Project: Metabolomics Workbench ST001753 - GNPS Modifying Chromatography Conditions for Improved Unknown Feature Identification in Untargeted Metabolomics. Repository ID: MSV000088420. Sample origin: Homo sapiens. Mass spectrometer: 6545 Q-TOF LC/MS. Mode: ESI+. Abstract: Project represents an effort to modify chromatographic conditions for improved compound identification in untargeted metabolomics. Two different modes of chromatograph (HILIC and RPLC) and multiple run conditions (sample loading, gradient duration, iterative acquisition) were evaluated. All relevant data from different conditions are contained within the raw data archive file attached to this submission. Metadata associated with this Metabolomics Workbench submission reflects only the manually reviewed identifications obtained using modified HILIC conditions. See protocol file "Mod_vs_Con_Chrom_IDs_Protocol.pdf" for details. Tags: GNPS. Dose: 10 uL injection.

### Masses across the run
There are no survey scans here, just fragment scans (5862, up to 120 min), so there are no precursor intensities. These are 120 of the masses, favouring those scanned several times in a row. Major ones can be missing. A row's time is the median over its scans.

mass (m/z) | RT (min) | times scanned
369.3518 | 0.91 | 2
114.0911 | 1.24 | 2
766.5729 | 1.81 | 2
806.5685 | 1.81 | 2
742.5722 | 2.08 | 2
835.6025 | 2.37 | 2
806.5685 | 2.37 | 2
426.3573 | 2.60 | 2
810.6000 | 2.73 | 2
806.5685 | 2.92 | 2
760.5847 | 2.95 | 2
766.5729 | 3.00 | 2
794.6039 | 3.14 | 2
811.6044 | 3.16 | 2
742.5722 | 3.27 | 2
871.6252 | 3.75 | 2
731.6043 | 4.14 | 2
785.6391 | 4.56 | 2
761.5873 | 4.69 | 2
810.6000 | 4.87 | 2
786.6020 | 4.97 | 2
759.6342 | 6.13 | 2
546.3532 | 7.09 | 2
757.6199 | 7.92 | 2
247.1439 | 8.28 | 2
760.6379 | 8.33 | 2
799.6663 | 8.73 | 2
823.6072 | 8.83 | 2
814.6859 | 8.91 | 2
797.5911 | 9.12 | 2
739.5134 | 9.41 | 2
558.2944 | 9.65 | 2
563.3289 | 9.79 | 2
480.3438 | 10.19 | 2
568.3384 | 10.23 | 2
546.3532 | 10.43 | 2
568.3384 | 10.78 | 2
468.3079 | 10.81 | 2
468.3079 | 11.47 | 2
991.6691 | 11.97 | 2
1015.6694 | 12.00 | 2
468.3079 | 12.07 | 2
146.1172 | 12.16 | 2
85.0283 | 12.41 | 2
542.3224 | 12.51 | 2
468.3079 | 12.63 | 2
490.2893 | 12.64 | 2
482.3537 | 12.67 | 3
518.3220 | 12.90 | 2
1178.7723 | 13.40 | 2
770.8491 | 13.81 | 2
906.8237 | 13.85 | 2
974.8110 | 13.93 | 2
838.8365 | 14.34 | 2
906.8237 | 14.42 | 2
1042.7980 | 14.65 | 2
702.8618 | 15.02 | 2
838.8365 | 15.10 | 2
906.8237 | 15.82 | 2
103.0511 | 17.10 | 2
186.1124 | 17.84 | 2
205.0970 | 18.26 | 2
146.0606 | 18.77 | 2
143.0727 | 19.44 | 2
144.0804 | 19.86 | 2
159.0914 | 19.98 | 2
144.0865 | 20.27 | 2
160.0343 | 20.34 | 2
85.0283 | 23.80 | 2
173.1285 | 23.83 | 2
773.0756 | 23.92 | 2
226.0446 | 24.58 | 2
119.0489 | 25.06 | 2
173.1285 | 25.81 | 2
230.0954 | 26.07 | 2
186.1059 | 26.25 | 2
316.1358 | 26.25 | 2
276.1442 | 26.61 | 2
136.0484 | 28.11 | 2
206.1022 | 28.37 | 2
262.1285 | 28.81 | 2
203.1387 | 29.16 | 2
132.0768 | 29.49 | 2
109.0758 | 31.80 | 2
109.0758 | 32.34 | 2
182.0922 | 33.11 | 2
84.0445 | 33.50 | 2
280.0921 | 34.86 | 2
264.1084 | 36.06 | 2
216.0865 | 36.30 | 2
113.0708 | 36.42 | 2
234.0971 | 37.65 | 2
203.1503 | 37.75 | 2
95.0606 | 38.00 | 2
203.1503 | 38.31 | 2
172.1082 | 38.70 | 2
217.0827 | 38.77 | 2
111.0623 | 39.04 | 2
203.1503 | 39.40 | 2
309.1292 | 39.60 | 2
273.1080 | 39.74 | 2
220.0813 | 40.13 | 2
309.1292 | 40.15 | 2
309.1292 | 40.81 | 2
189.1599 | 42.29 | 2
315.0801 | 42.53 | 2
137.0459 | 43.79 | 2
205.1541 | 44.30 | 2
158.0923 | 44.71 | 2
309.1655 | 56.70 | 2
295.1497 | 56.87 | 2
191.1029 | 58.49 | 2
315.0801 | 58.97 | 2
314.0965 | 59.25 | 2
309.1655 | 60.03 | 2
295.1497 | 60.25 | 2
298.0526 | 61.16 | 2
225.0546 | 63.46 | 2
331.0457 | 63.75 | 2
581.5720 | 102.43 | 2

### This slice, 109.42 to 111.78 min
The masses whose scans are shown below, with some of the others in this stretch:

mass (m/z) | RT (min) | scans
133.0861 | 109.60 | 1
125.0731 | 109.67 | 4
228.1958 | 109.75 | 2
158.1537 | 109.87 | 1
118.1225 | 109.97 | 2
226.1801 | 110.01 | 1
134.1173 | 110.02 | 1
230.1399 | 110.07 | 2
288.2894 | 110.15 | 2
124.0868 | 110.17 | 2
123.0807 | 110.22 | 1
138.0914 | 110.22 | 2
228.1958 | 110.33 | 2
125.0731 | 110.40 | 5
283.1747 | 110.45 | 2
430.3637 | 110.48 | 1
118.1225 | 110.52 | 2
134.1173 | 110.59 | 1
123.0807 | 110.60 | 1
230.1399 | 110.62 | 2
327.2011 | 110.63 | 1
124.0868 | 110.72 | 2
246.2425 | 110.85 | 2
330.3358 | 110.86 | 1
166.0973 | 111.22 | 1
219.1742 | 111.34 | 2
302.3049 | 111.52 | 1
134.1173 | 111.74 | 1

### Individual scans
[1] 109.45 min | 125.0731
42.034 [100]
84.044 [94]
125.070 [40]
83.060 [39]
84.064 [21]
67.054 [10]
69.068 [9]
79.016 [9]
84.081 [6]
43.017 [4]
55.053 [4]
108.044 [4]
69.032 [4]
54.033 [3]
Ion formula C6H9N2O+; adduct and structure open.
Assigned peaks: m/z 125.070 C6H9N2O+ precursor; m/z 84.044 C4H6NO+ (loss of C2H3N); m/z 83.060 C4H7N2+ (loss of C2H2O); m/z 67.054 C5H7+ (loss of CH2N2O); m/z 43.017 C2H3O+ (loss of C4H6N2); m/z 42.034 C2H4N+ (loss of C4H5NO)

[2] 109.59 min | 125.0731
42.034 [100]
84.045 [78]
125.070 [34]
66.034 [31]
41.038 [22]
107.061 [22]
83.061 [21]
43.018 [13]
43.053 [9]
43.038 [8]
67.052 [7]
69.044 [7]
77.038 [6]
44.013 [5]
Ion formula C6H9N2O+; adduct and structure open.
Assigned peaks: m/z 125.070 C6H9N2O+ precursor; m/z 107.061 C6H7N2+ (loss of H2O); m/z 69.044 C3H5N2+ (loss of C3H4O); m/z 66.034 C4H4N+ (loss of C2H5NO); m/z 44.013 CH2NO+ (loss of C5H7N); m/z 43.018 C2H3O+ (loss of C4H6N2); m/z 42.034 C2H4N+ (loss of C4H5NO); m/z 41.038 C3H5+ (loss of C3H4N2O)

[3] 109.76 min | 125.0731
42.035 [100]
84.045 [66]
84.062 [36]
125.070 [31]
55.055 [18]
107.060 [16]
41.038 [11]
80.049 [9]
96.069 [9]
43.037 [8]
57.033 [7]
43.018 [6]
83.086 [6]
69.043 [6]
Ion formula C6H9N2O+; adduct and structure open.
Assigned peaks: m/z 125.070 C6H9N2O+ precursor; m/z 107.060 C6H7N2+ (loss of H2O); m/z 84.045 C4H6NO+ (loss of C2H3N); m/z 80.049 C5H6N+ (loss of CH3NO); m/z 57.033 C3H5O+ (loss of C3H4N2); m/z 55.055 C4H7+ (loss of C2H2N2O); m/z 43.018 C2H3O+ (loss of C4H6N2); m/z 42.035 C2H4N+ (loss of C4H5NO); m/z 41.038 C3H5+ (loss of C3H4N2O)

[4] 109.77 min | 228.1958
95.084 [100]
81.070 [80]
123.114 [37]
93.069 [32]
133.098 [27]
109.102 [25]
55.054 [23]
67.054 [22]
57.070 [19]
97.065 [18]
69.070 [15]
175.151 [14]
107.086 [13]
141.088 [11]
Ion formula C13H26NO2+; adduct and structure open. This scan alone may not settle the call.

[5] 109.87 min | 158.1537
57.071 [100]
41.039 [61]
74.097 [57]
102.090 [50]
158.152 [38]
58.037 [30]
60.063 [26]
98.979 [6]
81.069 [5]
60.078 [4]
C9H20NO+; most likely C9H19NO as [M+H]+. No structure assigned.
Ranked candidates for C9H19NO [M+H]+: 3-methyl-N-(2-methylpropyl)butanamide, CC(C)CNC(=O)CC(C)C (0.08); N-butylpentanamide, CCCCNC(=O)CCCC (0.04); N-butyl-2,2-dimethylpropanamide, CCCCNC(=O)C(C)(C)C (0.04); something else (0.84)
Assigned peaks: m/z 74.097 C4H12N+ (loss of C5H8O); m/z 57.071 C4H9+; m/z 41.039 C3H5+

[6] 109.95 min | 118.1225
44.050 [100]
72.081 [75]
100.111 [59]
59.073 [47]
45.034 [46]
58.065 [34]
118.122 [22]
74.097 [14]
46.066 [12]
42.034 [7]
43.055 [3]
Neutral formula C6H15NO ([M+H]+); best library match N,N-Diethylethanolamine, SMILES CCN(CC)CCO.
Assigned peaks: m/z 118.122 C6H16NO+ precursor; m/z 100.111 C6H14N+ (loss of H2O); m/z 74.097 C4H12N+ (loss of C2H4O); m/z 72.081 C4H10N+ (loss of C2H6O); m/z 58.065 C3H8N+ (loss of C3H8O); m/z 46.066 C2H8N+ (loss of C4H8O); m/z 45.034 C2H5O+ (loss of C4H11N); m/z 44.050 C2H6N+ (loss of C4H10O)

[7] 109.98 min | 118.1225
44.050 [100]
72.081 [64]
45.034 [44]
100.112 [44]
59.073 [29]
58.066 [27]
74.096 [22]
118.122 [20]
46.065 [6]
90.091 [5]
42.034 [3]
C6H15NO, seen as [M+H]+. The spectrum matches N,N-Diethylethanolamine, C(O)CN(CC)CC (MSI level 2). Belongs to Organic nitrogen compounds / Organonitrogen compounds.
Assigned peaks: m/z 118.122 C6H16NO+ precursor; m/z 100.112 C6H14N+ (loss of H2O); m/z 74.096 C4H12N+ (loss of C2H4O); m/z 72.081 C4H10N+ (loss of C2H6O); m/z 58.066 C3H8N+ (loss of C3H8O); m/z 46.065 C2H8N+ (loss of C4H8O); m/z 45.034 C2H5O+ (loss of C4H11N); m/z 44.050 C2H6N+ (loss of C4H10O)

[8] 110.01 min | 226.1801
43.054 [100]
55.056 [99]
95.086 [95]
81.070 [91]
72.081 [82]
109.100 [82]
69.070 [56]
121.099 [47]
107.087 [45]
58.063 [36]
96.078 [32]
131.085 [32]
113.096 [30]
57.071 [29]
Ion formula C13H24NO2+; adduct and structure open.
Assigned peaks: m/z 131.085 C10H11+; m/z 113.096 C7H13O+; m/z 109.100 C8H13+; m/z 95.086 C7H11+; m/z 81.070 C6H9+; m/z 72.081 C4H10N+; m/z 69.070 C5H9+; m/z 43.054 C3H7+

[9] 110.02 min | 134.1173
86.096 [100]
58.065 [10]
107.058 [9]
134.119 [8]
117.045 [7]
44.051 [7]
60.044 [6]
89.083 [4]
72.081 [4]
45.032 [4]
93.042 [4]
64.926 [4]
C6H16NO2+; most likely C6H15NO2 as [M+H]+. No structure assigned.
Assigned peaks: m/z 86.096 C5H12N+ (loss of CH4O2); m/z 72.081 C4H10N+ (loss of C2H6O2); m/z 60.044 C2H6NO+ (loss of C4H10O); m/z 58.065 C3H8N+ (loss of C3H8O2); m/z 45.032 C2H5O+ (loss of C4H11NO)

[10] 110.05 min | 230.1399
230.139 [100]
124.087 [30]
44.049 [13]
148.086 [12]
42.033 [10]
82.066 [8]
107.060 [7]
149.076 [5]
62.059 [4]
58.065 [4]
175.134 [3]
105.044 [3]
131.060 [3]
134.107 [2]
Ion formula C12H16N5+; adduct and structure open. Class: Diazines.
Assigned peaks: m/z 230.139 C12H16N5+ precursor; m/z 148.086 C8H10N3+ (loss of C4H6N2); m/z 131.060 C8H7N2+ (loss of C4H9N3); m/z 124.087 C6H10N3+; m/z 107.060 C6H7N2+; m/z 105.044 C6H5N2+; m/z 58.065 C3H8N+; m/z 44.049 C2H6N+; m/z 42.033 C2H4N+

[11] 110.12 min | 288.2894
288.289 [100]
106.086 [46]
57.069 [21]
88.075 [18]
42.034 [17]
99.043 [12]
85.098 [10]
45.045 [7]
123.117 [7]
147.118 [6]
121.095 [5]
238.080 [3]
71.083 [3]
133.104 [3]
Ion formula C17H38NO2+; adduct and structure open.
Assigned peaks: m/z 288.289 C17H38NO2+ precursor; m/z 123.117 C9H15+; m/z 57.069 C4H9+

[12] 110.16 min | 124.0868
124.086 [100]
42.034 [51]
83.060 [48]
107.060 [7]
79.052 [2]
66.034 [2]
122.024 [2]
Ion formula C6H10N3+; adduct and structure open.
Assigned peaks: m/z 124.086 C6H10N3+ precursor; m/z 107.060 C6H7N2+ (loss of NH3); m/z 83.060 C4H7N2+ (loss of C2H3N); m/z 66.034 C4H4N+ (loss of C2H6N2); m/z 42.034 C2H4N+ (loss of C4H6N2)

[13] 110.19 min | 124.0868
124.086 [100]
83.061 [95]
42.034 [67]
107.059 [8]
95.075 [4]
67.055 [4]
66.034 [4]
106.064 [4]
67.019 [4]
Ion formula C6H10N3+; adduct and structure open.
Assigned peaks: m/z 124.086 C6H10N3+ precursor; m/z 83.061 C4H7N2+ (loss of C2H3N); m/z 66.034 C4H4N+ (loss of C2H6N2); m/z 42.034 C2H4N+ (loss of C4H6N2)

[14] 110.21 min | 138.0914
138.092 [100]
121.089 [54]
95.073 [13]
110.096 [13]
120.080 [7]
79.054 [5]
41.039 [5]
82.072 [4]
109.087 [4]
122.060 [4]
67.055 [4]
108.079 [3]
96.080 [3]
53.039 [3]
C8H12NO+; most likely C8H11NO as [M+H]+. No structure assigned.
Ranked candidates: 2,4,6-Trimethylpyridine 1-oxide, Cc1cc(C)[n+]([O-])c(C)c1 as [M+H]+ (0.25); 1-hydroxy-2,4,5-trimethylpyridin-1-ium, Cc1cc(C)[n+](O)cc1C as [M]+ (0.13); 1-hydroxy-2,3,6-trimethylpyridin-1-ium, Cc1ccc(C)[n+](O)c1C as [M]+ (0.09); 1-hydroxy-2,3,4-trimethylpyridin-1-ium, Cc1cc[n+](O)c(C)c1C as [M]+ (0.07); 2,3,5-trimethyl-1-oxidopyridin-1-ium, Cc1cc(C)c(C)[n+]([O-])c1 as [M+H]+ (0.04); something else (0.42)
Assigned peaks: m/z 138.092 C8H12NO+ precursor; m/z 122.060 C7H8NO+ (loss of CH4); m/z 121.089 C8H11N+•; m/z 120.080 C8H10N+ (loss of H2O); m/z 110.096 C7H12N+ (loss of CO); m/z 96.080 C6H10N+ (loss of C2H2O); m/z 79.054 C6H7+ (loss of C2H5NO); m/z 67.055 C5H7+ (loss of C3H5NO); m/z 53.039 C4H5+ (loss of C4H7NO); m/z 41.039 C3H5+ (loss of C5H7NO)

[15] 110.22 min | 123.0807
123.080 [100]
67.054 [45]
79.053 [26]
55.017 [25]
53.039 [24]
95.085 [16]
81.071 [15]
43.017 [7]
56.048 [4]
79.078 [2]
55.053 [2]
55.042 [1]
C8H11O+; most likely C8H10O as [M+H]+. No structure assigned. This scan alone may not settle the call.
Assigned peaks: m/z 123.080 C8H11O+ precursor; m/z 95.085 C7H11+ (loss of CO); m/z 81.071 C6H9+ (loss of C2H2O); m/z 79.053 C6H7+ (loss of C2H4O); m/z 67.054 C5H7+ (loss of C3H4O); m/z 55.017 C3H3O+ (loss of C5H8); m/z 53.039 C4H5+ (loss of C4H6O); m/z 43.017 C2H3O+ (loss of C6H8)

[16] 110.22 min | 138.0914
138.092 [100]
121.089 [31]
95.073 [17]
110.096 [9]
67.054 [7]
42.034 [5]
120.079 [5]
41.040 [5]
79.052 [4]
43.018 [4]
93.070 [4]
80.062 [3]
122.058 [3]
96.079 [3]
C8H12NO+; most likely C8H11NO as [M+H]+. No structure assigned.
Ranked candidates: 2,4,6-Trimethylpyridine 1-oxide, Cc1cc(C)[n+]([O-])c(C)c1 as [M+H]+ (0.25); 1-hydroxy-2,4,5-trimethylpyridin-1-ium, Cc1cc(C)[n+](O)cc1C as [M]+ (0.13); 1-hydroxy-2,3,6-trimethylpyridin-1-ium, Cc1ccc(C)[n+](O)c1C as [M]+ (0.09); 1-hydroxy-2,3,4-trimethylpyridin-1-ium, Cc1cc[n+](O)c(C)c1C as [M]+ (0.07); 2,3,5-trimethyl-1-oxidopyridin-1-ium, Cc1cc(C)c(C)[n+]([O-])c1 as [M+H]+ (0.04); something else (0.42)
Assigned peaks: m/z 138.092 C8H12NO+ precursor; m/z 121.089 C8H11N+•; m/z 110.096 C7H12N+ (loss of CO); m/z 93.070 C7H9+ (loss of CH3NO); m/z 67.054 C5H7+ (loss of C3H5NO); m/z 43.018 C2H3O+ (loss of C6H9N); m/z 42.034 C2H4N+ (loss of C6H8O)

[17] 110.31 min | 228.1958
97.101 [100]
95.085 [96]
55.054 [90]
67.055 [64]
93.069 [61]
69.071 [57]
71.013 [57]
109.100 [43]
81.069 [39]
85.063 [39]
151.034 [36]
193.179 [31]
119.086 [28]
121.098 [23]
Ion formula C13H26NO2+; adduct and structure open.
Assigned peaks: m/z 119.086 C9H11+; m/z 109.100 C8H13+; m/z 97.101 C7H13+; m/z 95.085 C7H11+; m/z 93.069 C7H9+; m/z 71.013 C3H3O2+; m/z 67.055 C5H7+; m/z 55.054 C4H7+

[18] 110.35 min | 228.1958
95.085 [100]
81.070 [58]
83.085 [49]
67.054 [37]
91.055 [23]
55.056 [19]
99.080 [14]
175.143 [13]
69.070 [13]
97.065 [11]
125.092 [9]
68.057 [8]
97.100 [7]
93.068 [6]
Ion formula C13H26NO2+; adduct and structure open.
Assigned peaks: m/z 99.080 C6H11O+; m/z 97.065 C6H9O+; m/z 95.085 C7H11+; m/z 91.055 C7H7+; m/z 83.085 C6H11+; m/z 81.070 C6H9+; m/z 69.070 C5H9+; m/z 67.054 C5H7+

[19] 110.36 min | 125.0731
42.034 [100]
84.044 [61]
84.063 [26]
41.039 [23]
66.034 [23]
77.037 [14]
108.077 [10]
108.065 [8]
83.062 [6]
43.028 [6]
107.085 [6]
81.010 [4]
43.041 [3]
Ion formula C6H9N2O+; adduct and structure open.
Assigned peaks: m/z 84.044 C4H6NO+ (loss of C2H3N); m/z 66.034 C4H4N+ (loss of C2H5NO); m/z 42.034 C2H4N+ (loss of C4H5NO); m/z 41.039 C3H5+ (loss of C3H4N2O)

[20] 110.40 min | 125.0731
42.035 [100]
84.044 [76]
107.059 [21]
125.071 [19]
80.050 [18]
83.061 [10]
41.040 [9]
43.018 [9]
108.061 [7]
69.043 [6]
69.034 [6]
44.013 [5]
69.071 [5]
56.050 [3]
Ion formula C6H9N2O+; adduct and structure open.
Assigned peaks: m/z 125.071 C6H9N2O+ precursor; m/z 84.044 C4H6NO+ (loss of C2H3N); m/z 83.061 C4H7N2+ (loss of C2H2O); m/z 80.050 C5H6N+ (loss of CH3NO); m/z 69.071 C5H9+ (loss of CN2O); m/z 69.034 C4H5O+ (loss of C2H4N2); m/z 44.013 CH2NO+ (loss of C5H7N); m/z 43.018 C2H3O+ (loss of C4H6N2); m/z 42.035 C2H4N+ (loss of C4H5NO)

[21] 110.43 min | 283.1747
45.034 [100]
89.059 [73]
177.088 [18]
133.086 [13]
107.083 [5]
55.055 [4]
[M+H]+ of C12H26O7: Hexaethylene glycol, OCCOCCOCCOCCOCCOCCO, or an isomer much like it. Class: Organooxygen compounds.
Ranked candidates for C12H26O7 [M+H]+: Hexaethylene glycol, OCCOCCOCCOCCOCCOCCO (0.48); something else (0.52)
Assigned peaks: m/z 133.086 C6H13O3+; m/z 89.059 C4H9O2+; m/z 55.055 C4H7+; m/z 45.034 C2H5O+

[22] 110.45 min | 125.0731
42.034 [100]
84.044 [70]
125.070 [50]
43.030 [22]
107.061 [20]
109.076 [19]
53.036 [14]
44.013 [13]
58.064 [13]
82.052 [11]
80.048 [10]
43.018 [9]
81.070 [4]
Ion formula C6H9N2O+; adduct and structure open.
Assigned peaks: m/z 125.070 C6H9N2O+ precursor; m/z 107.061 C6H7N2+ (loss of H2O); m/z 84.044 C4H6NO+ (loss of C2H3N); m/z 44.013 CH2NO+ (loss of C5H7N); m/z 43.018 C2H3O+ (loss of C4H6N2); m/z 42.034 C2H4N+ (loss of C4H5NO)

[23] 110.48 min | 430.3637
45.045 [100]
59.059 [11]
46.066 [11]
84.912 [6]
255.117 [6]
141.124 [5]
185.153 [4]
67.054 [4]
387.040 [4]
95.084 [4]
Ranked ion formulas (unconfirmed): C23H48N3O4+ 0.19.

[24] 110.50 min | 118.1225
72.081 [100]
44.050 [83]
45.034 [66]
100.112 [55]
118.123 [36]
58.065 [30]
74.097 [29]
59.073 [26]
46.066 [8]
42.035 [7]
Level 2: N,N-Diethylethanolamine | C6H15NO | [M+H]+ | CCN(CC)CCO.
Assigned peaks: m/z 118.123 C6H16NO+ precursor; m/z 100.112 C6H14N+ (loss of H2O); m/z 74.097 C4H12N+ (loss of C2H4O); m/z 72.081 C4H10N+ (loss of C2H6O); m/z 58.065 C3H8N+ (loss of C3H8O); m/z 46.066 C2H8N+ (loss of C4H8O); m/z 45.034 C2H5O+ (loss of C4H11N); m/z 44.050 C2H6N+ (loss of C4H10O)

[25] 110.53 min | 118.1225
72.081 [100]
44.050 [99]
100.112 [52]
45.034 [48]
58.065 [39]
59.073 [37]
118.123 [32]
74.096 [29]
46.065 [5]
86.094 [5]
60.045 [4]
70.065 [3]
N,N-Diethylethanolamine, C6H15NO, [M+H]+, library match (level 2). SMILES CCN(CC)CCO. Belongs to Organic nitrogen compounds / Organonitrogen compounds.
Assigned peaks: m/z 118.123 C6H16NO+ precursor; m/z 100.112 C6H14N+ (loss of H2O); m/z 74.096 C4H12N+ (loss of C2H4O); m/z 72.081 C4H10N+ (loss of C2H6O); m/z 70.065 C4H8N+; m/z 58.065 C3H8N+ (loss of C3H8O); m/z 46.065 C2H8N+ (loss of C4H8O); m/z 45.034 C2H5O+ (loss of C4H11N); m/z 44.050 C2H6N+ (loss of C4H10O)

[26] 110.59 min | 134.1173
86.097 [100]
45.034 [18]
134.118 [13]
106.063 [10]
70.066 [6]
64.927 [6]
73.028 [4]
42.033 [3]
C6H16NO2+; most likely C6H15NO2 as [M+H]+. No structure assigned.
Assigned peaks: m/z 134.118 C6H16NO2+ precursor; m/z 86.097 C5H12N+ (loss of CH4O2); m/z 73.028 C3H5O2+; m/z 70.066 C4H8N+; m/z 45.034 C2H5O+ (loss of C4H11NO)

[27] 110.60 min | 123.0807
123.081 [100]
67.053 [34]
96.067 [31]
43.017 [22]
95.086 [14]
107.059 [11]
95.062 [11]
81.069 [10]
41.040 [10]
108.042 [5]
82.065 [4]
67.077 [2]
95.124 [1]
Best ion formula, uncertain: C8H11O+.

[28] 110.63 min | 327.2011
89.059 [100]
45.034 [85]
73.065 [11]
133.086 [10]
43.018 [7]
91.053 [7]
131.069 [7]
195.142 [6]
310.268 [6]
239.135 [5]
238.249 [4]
[M+H]+ of C14H30O8; best candidate, uncertain: heptaethylene glycol, OCCOCCOCCOCCOCCOCCOCCO. This ion alone may not settle the call.
Assigned peaks: m/z 133.086 C6H13O3+; m/z 131.069 C6H11O3+; m/z 89.059 C4H9O2+; m/z 73.065 C4H9O+; m/z 45.034 C2H5O+; m/z 43.018 C2H3O+

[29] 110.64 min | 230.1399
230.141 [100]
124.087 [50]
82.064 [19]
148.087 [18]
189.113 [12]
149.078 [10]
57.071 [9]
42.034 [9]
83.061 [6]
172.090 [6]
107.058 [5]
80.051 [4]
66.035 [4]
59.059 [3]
Ion formula C12H16N5+; adduct and structure open. Class: Diazines.
Assigned peaks: m/z 230.141 C12H16N5+ precursor; m/z 189.113 C10H13N4+ (loss of C2H3N); m/z 148.087 C8H10N3+ (loss of C4H6N2); m/z 124.087 C6H10N3+; m/z 83.061 C4H7N2+; m/z 82.064 C5H8N+; m/z 57.071 C4H9+; m/z 42.034 C2H4N+

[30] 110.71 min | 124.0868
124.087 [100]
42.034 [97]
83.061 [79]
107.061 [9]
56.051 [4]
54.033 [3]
Level 3: related to the [M+H]+ ion of 2,3,5-Trimethylpyrazine, Cc1cnc(C)c(C)n1, with +N -CH (+0.9952 Da). 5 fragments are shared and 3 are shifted. So [M+H]+ of C6H9N3. The scaffold is a hypothesis.
Assigned peaks: m/z 124.087 C6H10N3+ precursor; m/z 107.061 C6H7N2+ (loss of NH3); m/z 83.061 C4H7N2+ (loss of C2H3N); m/z 54.033 C3H4N+ (loss of C3H6N2); m/z 42.034 C2H4N+ (loss of C4H6N2)

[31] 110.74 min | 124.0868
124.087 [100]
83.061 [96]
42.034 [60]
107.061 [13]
Ion formula C6H10N3+; adduct and structure open.
Assigned peaks: m/z 124.087 C6H10N3+ precursor; m/z 107.061 C6H7N2+ (loss of NH3); m/z 83.061 C4H7N2+ (loss of C2H3N); m/z 42.034 C2H4N+ (loss of C4H6N2)

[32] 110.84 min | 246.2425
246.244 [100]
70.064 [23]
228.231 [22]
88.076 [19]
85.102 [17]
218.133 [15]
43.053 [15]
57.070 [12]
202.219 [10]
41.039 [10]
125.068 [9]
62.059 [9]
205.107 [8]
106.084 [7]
C14H32NO2+; most likely C14H31NO2 as [M+H]+. No structure assigned.
Ranked candidates: 2-[decyl(2-hydroxyethyl)amino]ethanol, CCCCCCCCCCN(CCO)CCO as [M+H]+ (0.34); Myristic acid, CCCCCCCCCCCCCC(=O)O as [M+NH4]+ (0.08); something else (0.58)
Assigned peaks: m/z 246.244 C14H32NO2+ precursor; m/z 88.076 C4H10NO+; m/z 85.102 C6H13+; m/z 70.064 C4H8N+; m/z 62.059 C2H8NO+; m/z 57.070 C4H9+; m/z 43.053 C3H7+; m/z 41.039 C3H5+

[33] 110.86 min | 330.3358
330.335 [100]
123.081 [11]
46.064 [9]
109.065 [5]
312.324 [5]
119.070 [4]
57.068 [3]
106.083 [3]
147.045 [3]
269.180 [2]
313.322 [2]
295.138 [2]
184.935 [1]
Best ion formula, uncertain: C20H44NO2+.

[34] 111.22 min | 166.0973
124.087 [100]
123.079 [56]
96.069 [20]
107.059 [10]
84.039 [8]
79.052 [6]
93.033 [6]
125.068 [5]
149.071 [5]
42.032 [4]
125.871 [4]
C8H12N3O+; most likely C8H11N3O as [M+H]+. No structure assigned.
Ranked candidates for C8H11N3O [M+H]+: CC(=O)Nc1nc(N)ccc1C (in silico) (0.06); CC(=O)Nc1cc(C)cc(N)n1 (in silico) (0.05); CC(=O)Nc1ccc(C)c(N)n1 (in silico) (0.05); something else (0.84)
Assigned peaks: m/z 149.071 C8H9N2O+ (loss of NH3); m/z 124.087 C6H10N3+ (loss of C2H2O); m/z 123.079 C6H9N3+•; m/z 93.033 C6H5O+ (loss of C2H7N3)

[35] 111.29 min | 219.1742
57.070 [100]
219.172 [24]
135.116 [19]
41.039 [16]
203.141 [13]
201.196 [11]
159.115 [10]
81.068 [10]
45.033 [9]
C15H23O+; most likely C15H22O as [M+H]+. No structure assigned. Class: Benzene and substituted derivatives.
Ranked candidates for C15H22O [M+H]+: 3,5-Di-tert-butylbenzaldehyde, CC(C)(C)c1cc(C=O)cc(C(C)(C)C)c1 (0.30); something else (0.70)
Assigned peaks: m/z 219.172 C15H23O+ precursor; m/z 135.116 C10H15+ (loss of C5H8O); m/z 57.070 C4H9+; m/z 45.033 C2H5O+; m/z 41.039 C3H5+

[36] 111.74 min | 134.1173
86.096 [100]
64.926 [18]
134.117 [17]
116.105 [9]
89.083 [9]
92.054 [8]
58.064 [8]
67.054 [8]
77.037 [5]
C6H16NO2+; most likely C6H15NO2 as [M+H]+. No structure assigned.
Assigned peaks: m/z 134.117 C6H16NO2+ precursor; m/z 86.096 C5H12N+ (loss of CH4O2); m/z 67.054 C5H7+

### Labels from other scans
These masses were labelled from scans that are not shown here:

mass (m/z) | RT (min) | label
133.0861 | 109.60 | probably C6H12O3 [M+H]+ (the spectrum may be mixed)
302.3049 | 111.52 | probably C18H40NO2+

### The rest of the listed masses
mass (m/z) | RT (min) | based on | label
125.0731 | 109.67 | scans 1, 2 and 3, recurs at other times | C6H9N2O+ (perhaps background, or a peak's tail)
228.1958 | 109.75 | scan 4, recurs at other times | probably C13H26NO2+ (perhaps background, or a peak's tail)
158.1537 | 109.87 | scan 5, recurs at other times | probably C9H19NO [M+H]+ (perhaps background, or a peak's tail)
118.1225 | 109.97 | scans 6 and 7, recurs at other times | putatively N,N-Diethylethanolamine, C6H15NO [M+H]+, usually a lab contaminant (perhaps background, or a peak's tail)
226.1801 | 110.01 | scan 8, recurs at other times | C13H24NO2+ (perhaps background, or a peak's tail)
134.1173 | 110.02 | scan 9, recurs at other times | probably C6H15NO2 [M+H]+ (perhaps background, or a peak's tail)
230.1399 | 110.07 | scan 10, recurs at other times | C12H16N5+ (perhaps background, or a peak's tail)
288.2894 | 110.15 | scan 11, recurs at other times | C17H38NO2+ (perhaps background, or a peak's tail)
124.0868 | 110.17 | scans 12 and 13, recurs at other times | C6H10N3+ (perhaps background, or a peak's tail)
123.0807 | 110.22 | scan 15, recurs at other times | probably C8H10O [M+H]+ (perhaps background, or a peak's tail)
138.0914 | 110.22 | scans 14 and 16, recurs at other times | probably C8H11NO [M+H]+ (perhaps background, or a peak's tail)
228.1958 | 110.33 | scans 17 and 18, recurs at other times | C13H26NO2+ (perhaps background, or a peak's tail)
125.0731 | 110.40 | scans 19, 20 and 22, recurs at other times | C6H9N2O+ (perhaps background, or a peak's tail)
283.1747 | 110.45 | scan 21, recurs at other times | Hexaethylene glycol or an isomer, C12H26O7 [M+H]+, usually a lab contaminant (perhaps background, or a peak's tail)
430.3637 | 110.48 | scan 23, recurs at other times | unknown (perhaps background, or a peak's tail)
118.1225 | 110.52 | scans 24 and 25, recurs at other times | putatively N,N-Diethylethanolamine, C6H15NO [M+H]+, usually a lab contaminant (perhaps background, or a peak's tail)
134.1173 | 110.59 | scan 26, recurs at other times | probably C6H15NO2 [M+H]+ (perhaps background, or a peak's tail)
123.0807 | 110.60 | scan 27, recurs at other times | tentatively C8H11O+ (perhaps background, or a peak's tail)
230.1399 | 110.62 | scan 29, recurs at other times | C12H16N5+ (perhaps background, or a peak's tail)
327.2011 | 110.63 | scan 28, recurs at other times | tentatively heptaethylene glycol, C14H30O8 [M+H]+, usually a lab contaminant (perhaps background, or a peak's tail)
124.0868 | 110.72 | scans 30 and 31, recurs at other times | probably C6H9N3 [M+H]+ (perhaps background, or a peak's tail)
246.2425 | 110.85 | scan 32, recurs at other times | probably C14H31NO2 [M+H]+ (perhaps background, or a peak's tail)
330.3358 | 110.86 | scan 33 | tentatively C20H44NO2+
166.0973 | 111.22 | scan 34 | probably C8H11N3O [M+H]+
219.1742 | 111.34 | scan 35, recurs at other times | probably C15H22O [M+H]+ (perhaps background, or a peak's tail)
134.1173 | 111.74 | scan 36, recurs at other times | probably C6H15NO2 [M+H]+ (perhaps background, or a peak's tail)